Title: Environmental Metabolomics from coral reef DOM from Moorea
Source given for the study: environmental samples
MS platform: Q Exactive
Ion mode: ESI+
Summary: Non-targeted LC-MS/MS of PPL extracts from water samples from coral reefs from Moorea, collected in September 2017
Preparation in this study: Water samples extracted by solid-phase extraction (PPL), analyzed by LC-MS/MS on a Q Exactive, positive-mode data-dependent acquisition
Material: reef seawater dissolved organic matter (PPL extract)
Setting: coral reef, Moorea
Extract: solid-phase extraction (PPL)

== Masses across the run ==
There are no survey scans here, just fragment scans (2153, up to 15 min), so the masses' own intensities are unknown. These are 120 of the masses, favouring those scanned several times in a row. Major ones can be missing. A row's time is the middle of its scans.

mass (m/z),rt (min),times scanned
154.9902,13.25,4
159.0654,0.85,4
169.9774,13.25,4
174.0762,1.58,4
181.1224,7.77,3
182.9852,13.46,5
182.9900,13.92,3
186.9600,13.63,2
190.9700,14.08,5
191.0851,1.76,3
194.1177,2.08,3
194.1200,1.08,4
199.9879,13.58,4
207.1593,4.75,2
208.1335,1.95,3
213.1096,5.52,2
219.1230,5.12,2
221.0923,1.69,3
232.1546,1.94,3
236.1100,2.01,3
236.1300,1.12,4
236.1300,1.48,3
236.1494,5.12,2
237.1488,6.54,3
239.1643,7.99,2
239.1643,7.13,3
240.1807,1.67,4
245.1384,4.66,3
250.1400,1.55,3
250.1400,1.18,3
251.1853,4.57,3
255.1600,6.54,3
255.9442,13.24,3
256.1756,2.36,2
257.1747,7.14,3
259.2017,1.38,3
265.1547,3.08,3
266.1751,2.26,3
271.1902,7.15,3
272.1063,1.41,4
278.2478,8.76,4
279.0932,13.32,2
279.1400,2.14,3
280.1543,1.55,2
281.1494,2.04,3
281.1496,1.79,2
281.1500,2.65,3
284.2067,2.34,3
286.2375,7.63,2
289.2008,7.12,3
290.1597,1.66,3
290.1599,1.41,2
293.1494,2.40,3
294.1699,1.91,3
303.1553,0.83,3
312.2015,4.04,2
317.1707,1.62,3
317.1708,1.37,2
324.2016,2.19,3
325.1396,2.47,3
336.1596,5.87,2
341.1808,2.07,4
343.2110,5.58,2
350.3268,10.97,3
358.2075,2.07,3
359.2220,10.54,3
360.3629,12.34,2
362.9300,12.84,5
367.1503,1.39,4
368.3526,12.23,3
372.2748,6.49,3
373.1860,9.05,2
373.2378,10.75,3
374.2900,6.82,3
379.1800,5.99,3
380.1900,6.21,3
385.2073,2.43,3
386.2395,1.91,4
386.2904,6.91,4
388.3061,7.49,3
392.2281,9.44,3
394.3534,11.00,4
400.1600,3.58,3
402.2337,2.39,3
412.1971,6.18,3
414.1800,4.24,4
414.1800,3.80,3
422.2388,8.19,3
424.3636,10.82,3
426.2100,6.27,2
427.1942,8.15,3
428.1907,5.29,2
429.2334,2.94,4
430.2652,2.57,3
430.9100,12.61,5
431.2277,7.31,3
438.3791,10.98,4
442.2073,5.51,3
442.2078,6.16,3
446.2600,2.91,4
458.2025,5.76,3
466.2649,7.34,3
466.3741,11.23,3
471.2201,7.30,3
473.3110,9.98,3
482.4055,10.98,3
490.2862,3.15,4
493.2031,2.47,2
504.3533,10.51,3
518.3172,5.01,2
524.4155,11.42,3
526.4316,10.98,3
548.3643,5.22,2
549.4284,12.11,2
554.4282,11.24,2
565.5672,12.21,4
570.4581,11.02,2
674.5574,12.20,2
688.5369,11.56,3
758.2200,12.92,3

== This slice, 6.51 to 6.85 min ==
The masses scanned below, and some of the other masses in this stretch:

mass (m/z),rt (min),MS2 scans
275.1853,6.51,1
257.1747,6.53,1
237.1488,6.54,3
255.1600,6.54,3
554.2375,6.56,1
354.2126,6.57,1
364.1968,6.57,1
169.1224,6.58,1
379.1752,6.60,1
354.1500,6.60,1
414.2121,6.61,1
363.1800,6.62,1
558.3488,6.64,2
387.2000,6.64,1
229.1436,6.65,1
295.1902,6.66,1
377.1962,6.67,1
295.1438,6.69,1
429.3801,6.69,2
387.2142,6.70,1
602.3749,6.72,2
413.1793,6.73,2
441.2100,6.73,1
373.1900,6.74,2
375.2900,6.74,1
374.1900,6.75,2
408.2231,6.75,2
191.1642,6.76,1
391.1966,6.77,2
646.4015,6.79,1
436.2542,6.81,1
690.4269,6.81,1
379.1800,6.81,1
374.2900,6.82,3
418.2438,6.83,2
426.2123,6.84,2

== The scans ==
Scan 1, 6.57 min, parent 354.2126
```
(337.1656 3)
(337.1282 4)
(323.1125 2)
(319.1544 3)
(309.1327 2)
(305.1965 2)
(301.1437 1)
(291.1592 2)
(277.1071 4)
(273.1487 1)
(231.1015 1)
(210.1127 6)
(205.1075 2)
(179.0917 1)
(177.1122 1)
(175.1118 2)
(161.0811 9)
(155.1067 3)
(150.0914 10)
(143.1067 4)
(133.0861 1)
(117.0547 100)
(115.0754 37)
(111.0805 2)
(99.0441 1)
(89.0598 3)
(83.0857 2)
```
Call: Likely formula C15H28O8 ([M+NH4]+, ion C15H32NO8+).
Peak assignments: 115.0754: C6H11O2+; 117.0547: C5H9O3+; 143.1067: C8H15O2+; 150.0914: C9H12NO+; 161.0811: C7H13O4+

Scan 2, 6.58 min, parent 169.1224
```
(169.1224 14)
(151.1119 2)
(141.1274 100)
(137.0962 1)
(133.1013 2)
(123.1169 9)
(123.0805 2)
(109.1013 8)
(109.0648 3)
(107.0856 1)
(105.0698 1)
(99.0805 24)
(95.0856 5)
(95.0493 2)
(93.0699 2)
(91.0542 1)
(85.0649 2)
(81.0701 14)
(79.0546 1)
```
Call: Level 3: related to the [M+H]+ ion of Safranal, CC1=C(C=O)C(C)(C)CC=C1, with +H2O (+18.0106 Da). Ion formula C10H17O2+. Likely change: water added: a hydrated form, or a less dehydrated ion of the same compound. Treat the relationship as a lead only.
Peak assignments: 81.0701: C6H9+ (C4H8O2 lost); 85.0649: C5H9O+ (C5H8O lost); 93.0699: C7H9+ (C3H8O2 lost); 95.0856: C7H11+ (C3H6O2 lost); 99.0805: C6H11O+ (C4H6O lost); 105.0698: C8H9+; 107.0856: C8H11+ (C2H6O2 lost); 109.0648: C7H9O+ (C3H8O lost); 109.1013: C8H13+ (C2H4O2 lost); 123.0805: C8H11O+ (C2H6O lost); 123.1169: C9H15+ (CH2O2 lost); 133.1013: C10H13+ (2 H2O lost); 141.1274: C9H17O+ (CO lost); 151.1119: C10H15O+ (H2O lost); 169.1224: C10H17O2+ (precursor)

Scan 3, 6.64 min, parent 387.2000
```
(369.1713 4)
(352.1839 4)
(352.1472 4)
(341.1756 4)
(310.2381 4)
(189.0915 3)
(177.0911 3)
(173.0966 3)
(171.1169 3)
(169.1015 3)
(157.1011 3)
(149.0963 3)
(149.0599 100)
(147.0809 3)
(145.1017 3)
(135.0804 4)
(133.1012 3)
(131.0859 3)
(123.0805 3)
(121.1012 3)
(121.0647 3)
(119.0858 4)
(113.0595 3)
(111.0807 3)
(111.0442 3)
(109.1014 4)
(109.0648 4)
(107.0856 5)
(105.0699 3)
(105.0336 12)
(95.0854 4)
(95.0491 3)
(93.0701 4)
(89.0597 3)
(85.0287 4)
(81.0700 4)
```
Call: Candidate ion formulas, none certain: C23H31O3S+ 0.16.

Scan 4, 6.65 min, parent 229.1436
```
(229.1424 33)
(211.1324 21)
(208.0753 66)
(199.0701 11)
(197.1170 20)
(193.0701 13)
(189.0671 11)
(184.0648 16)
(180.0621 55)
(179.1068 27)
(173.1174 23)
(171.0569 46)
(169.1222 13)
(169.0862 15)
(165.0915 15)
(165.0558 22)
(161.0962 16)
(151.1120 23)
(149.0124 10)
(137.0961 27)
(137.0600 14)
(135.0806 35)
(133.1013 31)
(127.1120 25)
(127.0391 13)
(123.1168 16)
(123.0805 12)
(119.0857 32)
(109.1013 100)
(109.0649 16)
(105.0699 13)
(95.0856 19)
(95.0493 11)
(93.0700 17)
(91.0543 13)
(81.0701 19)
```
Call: Likely formula C12H20O4 ([M+H]+, ion C12H21O4+).
Peak assignments: 81.0701: C6H9+; 91.0543: C7H7+; 93.0700: C7H9+; 95.0493: C6H7O+; 95.0856: C7H11+; 105.0699: C8H9+; 109.0649: C7H9O+; 109.1013: C8H13+; 119.0857: C9H11+; 123.0805: C8H11O+; 123.1168: C9H15+; 127.0391: C6H7O3+; 127.1120: C8H15O+; 133.1013: C10H13+; 135.0806: C9H11O+; 137.0961: C9H13O+ (C3H8O3 lost); 151.1120: C10H15O+ (C2H6O3 lost); 161.0962: C11H13O+; 165.0915: C10H13O2+; 169.0862: C9H13O3+ (C3H8O lost); 169.1222: C10H17O2+ (C2H4O2 lost); 173.1174: C9H17O3+ (C3H4O lost); 179.1068: C11H15O2+; 197.1170: C11H17O3+ (CH4O lost); 211.1324: C12H19O3+ (H2O lost); 229.1424: C12H21O4+ (precursor)

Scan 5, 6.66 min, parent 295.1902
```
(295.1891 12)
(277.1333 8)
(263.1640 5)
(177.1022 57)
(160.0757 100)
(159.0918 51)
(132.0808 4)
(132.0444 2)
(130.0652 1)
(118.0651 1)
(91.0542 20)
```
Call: Ion formula C17H27O4+; adduct and structure open. This scan alone may not settle the call. Much of the strong signal is not assigned to this ion.

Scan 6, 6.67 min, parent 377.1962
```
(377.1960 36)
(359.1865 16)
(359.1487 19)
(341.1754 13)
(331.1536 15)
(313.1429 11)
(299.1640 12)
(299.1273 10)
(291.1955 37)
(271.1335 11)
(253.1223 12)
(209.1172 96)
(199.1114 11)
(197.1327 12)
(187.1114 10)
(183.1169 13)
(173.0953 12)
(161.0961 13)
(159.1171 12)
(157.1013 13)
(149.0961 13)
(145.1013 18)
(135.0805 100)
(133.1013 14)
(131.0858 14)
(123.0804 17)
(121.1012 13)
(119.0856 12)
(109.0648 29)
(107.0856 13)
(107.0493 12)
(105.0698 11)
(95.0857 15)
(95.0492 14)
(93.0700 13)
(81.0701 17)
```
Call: Likely formula C21H28O6 ([M+H]+, ion C21H29O6+).
Peak assignments: 81.0701: C6H9+; 93.0700: C7H9+; 95.0492: C6H7O+; 95.0857: C7H11+; 105.0698: C8H9+; 107.0493: C7H7O+; 107.0856: C8H11+; 109.0648: C7H9O+; 119.0856: C9H11+; 121.1012: C9H13+; 123.0804: C8H11O+; 131.0858: C10H11+; 133.1013: C10H13+; 135.0805: C9H11O+; 145.1013: C11H13+; 149.0961: C10H13O+; 157.1013: C12H13+; 159.1171: C12H15+; 161.0961: C11H13O+; 173.0953: C12H13O+; 183.1169: C14H15+; 187.1114: C13H15O+; 197.1327: C15H17+; 199.1114: C14H15O+; 209.1172: C12H17O3+; 271.1335: C17H19O3+; 291.1955: C18H27O3+ (C3H2O3 lost); 299.1273: C18H19O4+; 299.1640: C19H23O3+ (C2H6O3 lost); 313.1429: C19H21O4+; 331.1536: C19H23O5+ (C2H6O lost); 341.1754: C21H25O4+ (2 H2O lost); 359.1865: C21H27O5+ (H2O lost); 377.1960: C21H29O6+ (precursor)

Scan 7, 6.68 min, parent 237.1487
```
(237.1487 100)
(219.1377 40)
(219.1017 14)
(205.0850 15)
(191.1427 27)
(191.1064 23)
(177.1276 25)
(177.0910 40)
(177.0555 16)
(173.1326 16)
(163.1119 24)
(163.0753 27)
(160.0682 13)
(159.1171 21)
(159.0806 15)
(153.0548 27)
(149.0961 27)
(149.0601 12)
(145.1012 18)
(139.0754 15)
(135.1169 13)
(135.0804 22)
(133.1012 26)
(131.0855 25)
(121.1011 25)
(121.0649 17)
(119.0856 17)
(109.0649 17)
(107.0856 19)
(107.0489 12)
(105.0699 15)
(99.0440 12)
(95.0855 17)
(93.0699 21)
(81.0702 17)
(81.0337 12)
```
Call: Level 3: related to the [M+H-H2O]+ ion of Walleminone, C=C1CC(O)C(O)C(C)C(=O)CC2C1CC2(C)C, with +O -CH2 (+1.9793 Da). Ion formula C14H21O3+. The link is tentative.
Peak assignments: 81.0337: C5H5O+; 81.0702: C6H9+; 93.0699: C7H9+; 95.0855: C7H11+; 105.0699: C8H9+; 107.0489: C7H7O+; 107.0856: C8H11+; 109.0649: C7H9O+; 119.0856: C9H11+; 121.0649: C8H9O+; 121.1011: C9H13+; 131.0855: C10H11+; 133.1012: C10H13+; 135.0804: C9H11O+; 135.1169: C10H15+; 139.0754: C8H11O2+ (C6H10O lost); 145.1012: C11H13+ (C3H8O3 lost); 149.0601: C9H9O2+ (C5H12O lost); 149.0961: C10H13O+ (C4H8O2 lost); 159.0806: C11H11O+; 159.1171: C12H15+ (C2H6O3 lost); 163.0753: C10H11O2+ (C4H10O lost); 163.1119: C11H15O+ (C3H6O2 lost); 173.1326: C13H17+ (CH2O2 + H2O lost); 177.0910: C11H13O2+ (C3H8O lost); 177.1276: C12H17O+ (C2H4O2 lost); 191.1427: C13H19O+ (CH2O2 lost); 219.1377: C14H19O2+ (H2O lost); 237.1487: C14H21O3+ (precursor)

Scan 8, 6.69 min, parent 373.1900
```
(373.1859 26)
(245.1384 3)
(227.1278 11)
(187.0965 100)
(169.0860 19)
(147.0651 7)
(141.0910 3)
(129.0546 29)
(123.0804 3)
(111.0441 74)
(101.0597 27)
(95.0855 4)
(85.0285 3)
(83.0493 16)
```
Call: Possibly a dimer of the ion at 187.0965. Candidate ion formulas, none certain: C15H35O6P2+ 0.19. By mass alone: 169.0860 C9H13O3+, 147.0651 C6H11O4+, 129.0546 C6H9O3+, 111.0441 C6H7O2+, 101.0597 C5H9O2+, 83.0493 C5H7O+.

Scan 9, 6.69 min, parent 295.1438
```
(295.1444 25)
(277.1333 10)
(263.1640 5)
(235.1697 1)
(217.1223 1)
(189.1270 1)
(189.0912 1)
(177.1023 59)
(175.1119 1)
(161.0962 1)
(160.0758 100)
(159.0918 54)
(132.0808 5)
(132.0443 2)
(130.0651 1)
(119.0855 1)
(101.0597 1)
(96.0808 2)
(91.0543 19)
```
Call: Likely formula C18H18N2O2 ([M+H]+, ion C18H19N2O2+).
Peak assignments: 91.0543: C7H7+; 132.0808: C9H10N+; 159.0918: C10H11N2+; 160.0758: C10H10NO+; 177.1023: C10H13N2O+; 277.1333: C18H17N2O+ (H2O lost); 295.1444: C18H19N2O2+ (precursor)
Chance of each structure for C18H18N2O2 [M+H]+: 0.06 O=C(Cc1ccccc1)NCCc1c[nH]c2ccc(O)cc12 (in silico); 0.04 N-[2-(2-oxo-1,3-dihydroindol-3-yl)ethyl]-2-phenylacetamide, O=C(Cc1ccccc1)NCCC1C(=O)Nc2ccccc21; 0.90 something else

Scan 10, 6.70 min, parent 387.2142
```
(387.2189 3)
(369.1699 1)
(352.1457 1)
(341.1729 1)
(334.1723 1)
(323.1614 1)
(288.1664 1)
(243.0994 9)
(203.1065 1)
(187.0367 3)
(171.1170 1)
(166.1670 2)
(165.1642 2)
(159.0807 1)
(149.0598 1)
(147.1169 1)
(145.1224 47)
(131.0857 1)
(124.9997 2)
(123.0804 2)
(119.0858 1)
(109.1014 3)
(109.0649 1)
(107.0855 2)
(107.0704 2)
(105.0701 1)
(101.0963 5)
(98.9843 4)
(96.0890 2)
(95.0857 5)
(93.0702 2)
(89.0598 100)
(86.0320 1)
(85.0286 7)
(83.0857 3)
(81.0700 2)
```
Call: [M+H]+ of C16H35O8P; best candidate, uncertain: bis[2-(2-butoxyethoxy)ethyl] hydrogen phosphate, CCCCOCCOCCOP(=O)(O)OCCOCCOCCCC. Class: Organic phosphoric acids and derivatives.
Peak assignments: 85.0286: C4H5O2+; 89.0598: C4H9O2+; 95.0857: C7H11+; 101.0963: C6H13O+; 145.1224: C8H17O2+; 243.0994: C8H20O6P+; 387.2189: C16H36O8P+ (precursor)
Chance of each structure for C16H35O8P [M+H]+: 0.67 bis[2-(2-butoxyethoxy)ethyl] hydrogen phosphate, CCCCOCCOCCOP(=O)(O)OCCOCCOCCCC; 0.33 something else

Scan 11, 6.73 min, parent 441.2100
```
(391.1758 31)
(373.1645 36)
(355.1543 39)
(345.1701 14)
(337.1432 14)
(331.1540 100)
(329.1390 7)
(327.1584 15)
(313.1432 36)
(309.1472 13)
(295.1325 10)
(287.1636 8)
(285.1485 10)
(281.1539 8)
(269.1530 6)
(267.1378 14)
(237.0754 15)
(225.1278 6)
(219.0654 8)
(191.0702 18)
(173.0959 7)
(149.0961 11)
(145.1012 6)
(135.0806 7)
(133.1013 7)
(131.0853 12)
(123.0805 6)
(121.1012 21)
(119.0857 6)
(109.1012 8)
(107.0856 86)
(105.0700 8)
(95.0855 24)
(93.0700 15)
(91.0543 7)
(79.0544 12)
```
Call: Best ion formula, uncertain: C20H34NaO9+. This ion alone may not settle the call.
Peak assignments: 79.0544: C6H7+; 91.0543: C7H7+; 93.0700: C7H9+; 95.0855: C7H11+; 105.0700: C8H9+; 107.0856: C8H11+; 109.1012: C8H13+; 119.0857: C9H11+; 121.1012: C9H13+; 123.0805: C8H11O+; 131.0853: C10H11+; 133.1013: C10H13+; 135.0806: C9H11O+; 145.1012: C11H13+; 149.0961: C10H13O+; 173.0959: C12H13O+; 191.0702: C11H11O3+; 219.0654: C12H11O4+; 225.1278: C16H17O+; 237.0754: C12H13O5+; 267.1378: C18H19O2+; 269.1530: C18H21O2+; 281.1539: C19H21O2+; 285.1485: C18H21O3+; 287.1636: C18H23O3+; 313.1432: C19H21O4+; 331.1540: C19H23O5+; 345.1701: C20H25O5+

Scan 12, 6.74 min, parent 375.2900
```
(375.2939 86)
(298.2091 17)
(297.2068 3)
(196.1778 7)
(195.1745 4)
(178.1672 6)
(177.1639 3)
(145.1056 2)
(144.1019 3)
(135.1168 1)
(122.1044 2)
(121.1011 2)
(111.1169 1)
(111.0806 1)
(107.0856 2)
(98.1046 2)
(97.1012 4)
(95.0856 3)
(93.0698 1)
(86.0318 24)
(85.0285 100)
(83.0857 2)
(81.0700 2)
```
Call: Candidate ion formulas, none certain: C24H39O3+ 0.08. By mass alone: 85.0285 C4H5O2+.

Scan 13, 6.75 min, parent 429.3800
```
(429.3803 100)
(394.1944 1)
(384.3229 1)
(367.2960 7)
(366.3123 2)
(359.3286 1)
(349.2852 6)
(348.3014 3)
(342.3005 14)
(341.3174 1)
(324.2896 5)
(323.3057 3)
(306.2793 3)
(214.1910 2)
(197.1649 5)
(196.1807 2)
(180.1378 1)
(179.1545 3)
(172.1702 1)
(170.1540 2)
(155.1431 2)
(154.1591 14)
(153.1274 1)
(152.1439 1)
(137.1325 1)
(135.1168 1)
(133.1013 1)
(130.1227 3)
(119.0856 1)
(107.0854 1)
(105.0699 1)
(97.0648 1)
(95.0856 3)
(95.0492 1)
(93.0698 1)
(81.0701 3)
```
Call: Candidate ion formulas, none certain: C23H49N4O3+ 0.11. By mass alone: 170.1540 C10H20NO+, 155.1431 C10H19O+, 154.1591 C10H20N+, 153.1274 C10H17O+, 152.1439 C10H18N+, 137.1325 C10H17+, 135.1168 C10H15+, 133.1013 C10H13+, 130.1227 C7H16NO+, 107.0854 C8H11+, 105.0699 C8H9+, 95.0856 C7H11+, 93.0698 C7H9+, 81.0701 C6H9+.

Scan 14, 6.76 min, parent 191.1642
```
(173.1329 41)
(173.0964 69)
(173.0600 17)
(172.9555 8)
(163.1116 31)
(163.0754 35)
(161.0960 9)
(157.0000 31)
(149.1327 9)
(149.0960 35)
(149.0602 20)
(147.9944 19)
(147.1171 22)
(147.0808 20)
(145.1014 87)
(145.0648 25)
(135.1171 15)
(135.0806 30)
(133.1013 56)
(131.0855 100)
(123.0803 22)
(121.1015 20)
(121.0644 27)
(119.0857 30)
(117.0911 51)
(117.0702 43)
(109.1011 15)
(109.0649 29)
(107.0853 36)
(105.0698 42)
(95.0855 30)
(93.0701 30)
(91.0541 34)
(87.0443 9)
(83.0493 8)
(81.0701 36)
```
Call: By mass alone: 117.0911 C6H13O2+.

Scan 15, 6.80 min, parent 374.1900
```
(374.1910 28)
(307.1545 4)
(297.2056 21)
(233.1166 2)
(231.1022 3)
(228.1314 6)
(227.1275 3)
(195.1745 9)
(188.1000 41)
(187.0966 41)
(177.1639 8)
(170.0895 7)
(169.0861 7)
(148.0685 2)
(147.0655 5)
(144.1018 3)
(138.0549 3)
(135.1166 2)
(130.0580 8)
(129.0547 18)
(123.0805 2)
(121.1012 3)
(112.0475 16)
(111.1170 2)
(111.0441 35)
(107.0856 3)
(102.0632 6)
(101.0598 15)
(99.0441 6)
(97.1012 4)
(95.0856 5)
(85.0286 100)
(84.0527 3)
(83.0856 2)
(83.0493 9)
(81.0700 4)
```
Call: By mass alone: 169.0861 C9H13O3+, 147.0655 C6H11O4+, 129.0547 C6H9O3+, 111.0441 C6H7O2+, 101.0598 C5H9O2+, 99.0441 C5H7O2+, 95.0856 C7H11+, 85.0286 C4H5O2+, 83.0493 C5H7O+.

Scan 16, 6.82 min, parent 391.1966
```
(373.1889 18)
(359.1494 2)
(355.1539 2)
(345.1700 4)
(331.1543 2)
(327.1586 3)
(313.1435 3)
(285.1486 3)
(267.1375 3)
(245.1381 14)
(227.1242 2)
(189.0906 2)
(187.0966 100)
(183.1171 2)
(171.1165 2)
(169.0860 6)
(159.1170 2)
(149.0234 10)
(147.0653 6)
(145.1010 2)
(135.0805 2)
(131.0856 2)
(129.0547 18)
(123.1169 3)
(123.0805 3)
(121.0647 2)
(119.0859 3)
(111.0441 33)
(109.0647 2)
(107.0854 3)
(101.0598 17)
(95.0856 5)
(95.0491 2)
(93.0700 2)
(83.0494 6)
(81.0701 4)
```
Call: Ion formula C18H31O9+; adduct and structure open.
Peak assignments: 83.0494: C5H7O+; 95.0856: C7H11+; 101.0598: C5H9O2+; 111.0441: C6H7O2+; 129.0547: C6H9O3+; 147.0653: C6H11O4+; 149.0234: C8H5O3+; 169.0860: C9H13O3+; 187.0966: C9H15O4+; 245.1381: C12H21O5+

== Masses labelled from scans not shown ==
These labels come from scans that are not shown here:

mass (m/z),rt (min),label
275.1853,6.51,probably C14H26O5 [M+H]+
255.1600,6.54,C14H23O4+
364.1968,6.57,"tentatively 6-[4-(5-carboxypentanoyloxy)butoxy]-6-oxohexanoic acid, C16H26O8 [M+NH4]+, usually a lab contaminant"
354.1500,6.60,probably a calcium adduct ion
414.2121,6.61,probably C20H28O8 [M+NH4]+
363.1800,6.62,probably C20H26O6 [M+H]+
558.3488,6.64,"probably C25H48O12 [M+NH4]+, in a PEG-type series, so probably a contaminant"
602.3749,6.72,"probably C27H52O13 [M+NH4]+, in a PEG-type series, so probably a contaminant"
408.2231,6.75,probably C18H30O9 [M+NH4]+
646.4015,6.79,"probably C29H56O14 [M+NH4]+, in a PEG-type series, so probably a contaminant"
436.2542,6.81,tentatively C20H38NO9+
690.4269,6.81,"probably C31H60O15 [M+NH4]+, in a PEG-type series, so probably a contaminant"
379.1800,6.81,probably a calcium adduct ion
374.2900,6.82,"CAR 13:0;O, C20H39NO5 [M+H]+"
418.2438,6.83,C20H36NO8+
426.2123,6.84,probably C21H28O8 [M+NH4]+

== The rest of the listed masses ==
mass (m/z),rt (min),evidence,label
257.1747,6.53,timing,probably [M+H-H2O]+ of the molecule that gives 275.1853 (C14H26O5)
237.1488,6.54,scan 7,C14H21O3+
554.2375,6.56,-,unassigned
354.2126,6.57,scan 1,"probably C15H28O8 [M+NH4]+, in a PEG-type series, so probably a contaminant"
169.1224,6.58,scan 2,C10H17O2+
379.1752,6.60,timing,probably [M+H-H2O]+ of the molecule that gives 414.2121 (C20H28O8)
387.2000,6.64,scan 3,unassigned
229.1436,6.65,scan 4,probably C12H20O4 [M+H]+
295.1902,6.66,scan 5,probably C17H27O4+ (the spectrum may be mixed)
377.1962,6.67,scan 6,probably C21H28O6 [M+H]+
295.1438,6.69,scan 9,probably C18H18N2O2 [M+H]+
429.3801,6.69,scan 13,unassigned
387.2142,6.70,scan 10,"tentatively bis[2-(2-butoxyethoxy)ethyl] hydrogen phosphate, C16H35O8P [M+H]+, usually a lab contaminant"
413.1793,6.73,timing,probably [M+Na]+ of the molecule that gives 408.2231 (C18H30O9)
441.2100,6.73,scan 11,tentatively C20H34NaO9+
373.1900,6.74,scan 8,unassigned
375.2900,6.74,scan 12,unassigned
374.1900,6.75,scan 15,unassigned
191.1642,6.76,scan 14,unassigned
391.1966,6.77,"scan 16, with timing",probably [M+H]+ of the molecule that gives 408.2231 (C18H30O9)

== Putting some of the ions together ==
- At 6.51 min, 2 masses probably come from one molecule, C14H26O5: 275.1853 [M+H]+ and 257.1747 [M+H-H2O]+.
- At 6.61 min, 2 masses probably come from one molecule, C20H28O8: 414.2121 [M+NH4]+ and 379.1752 [M+H-H2O]+.
- At 6.75 min, 3 masses probably come from one molecule, C18H30O9: 408.2231 [M+NH4]+, 391.1966 [M+H]+ and 413.1793 [M+Na]+.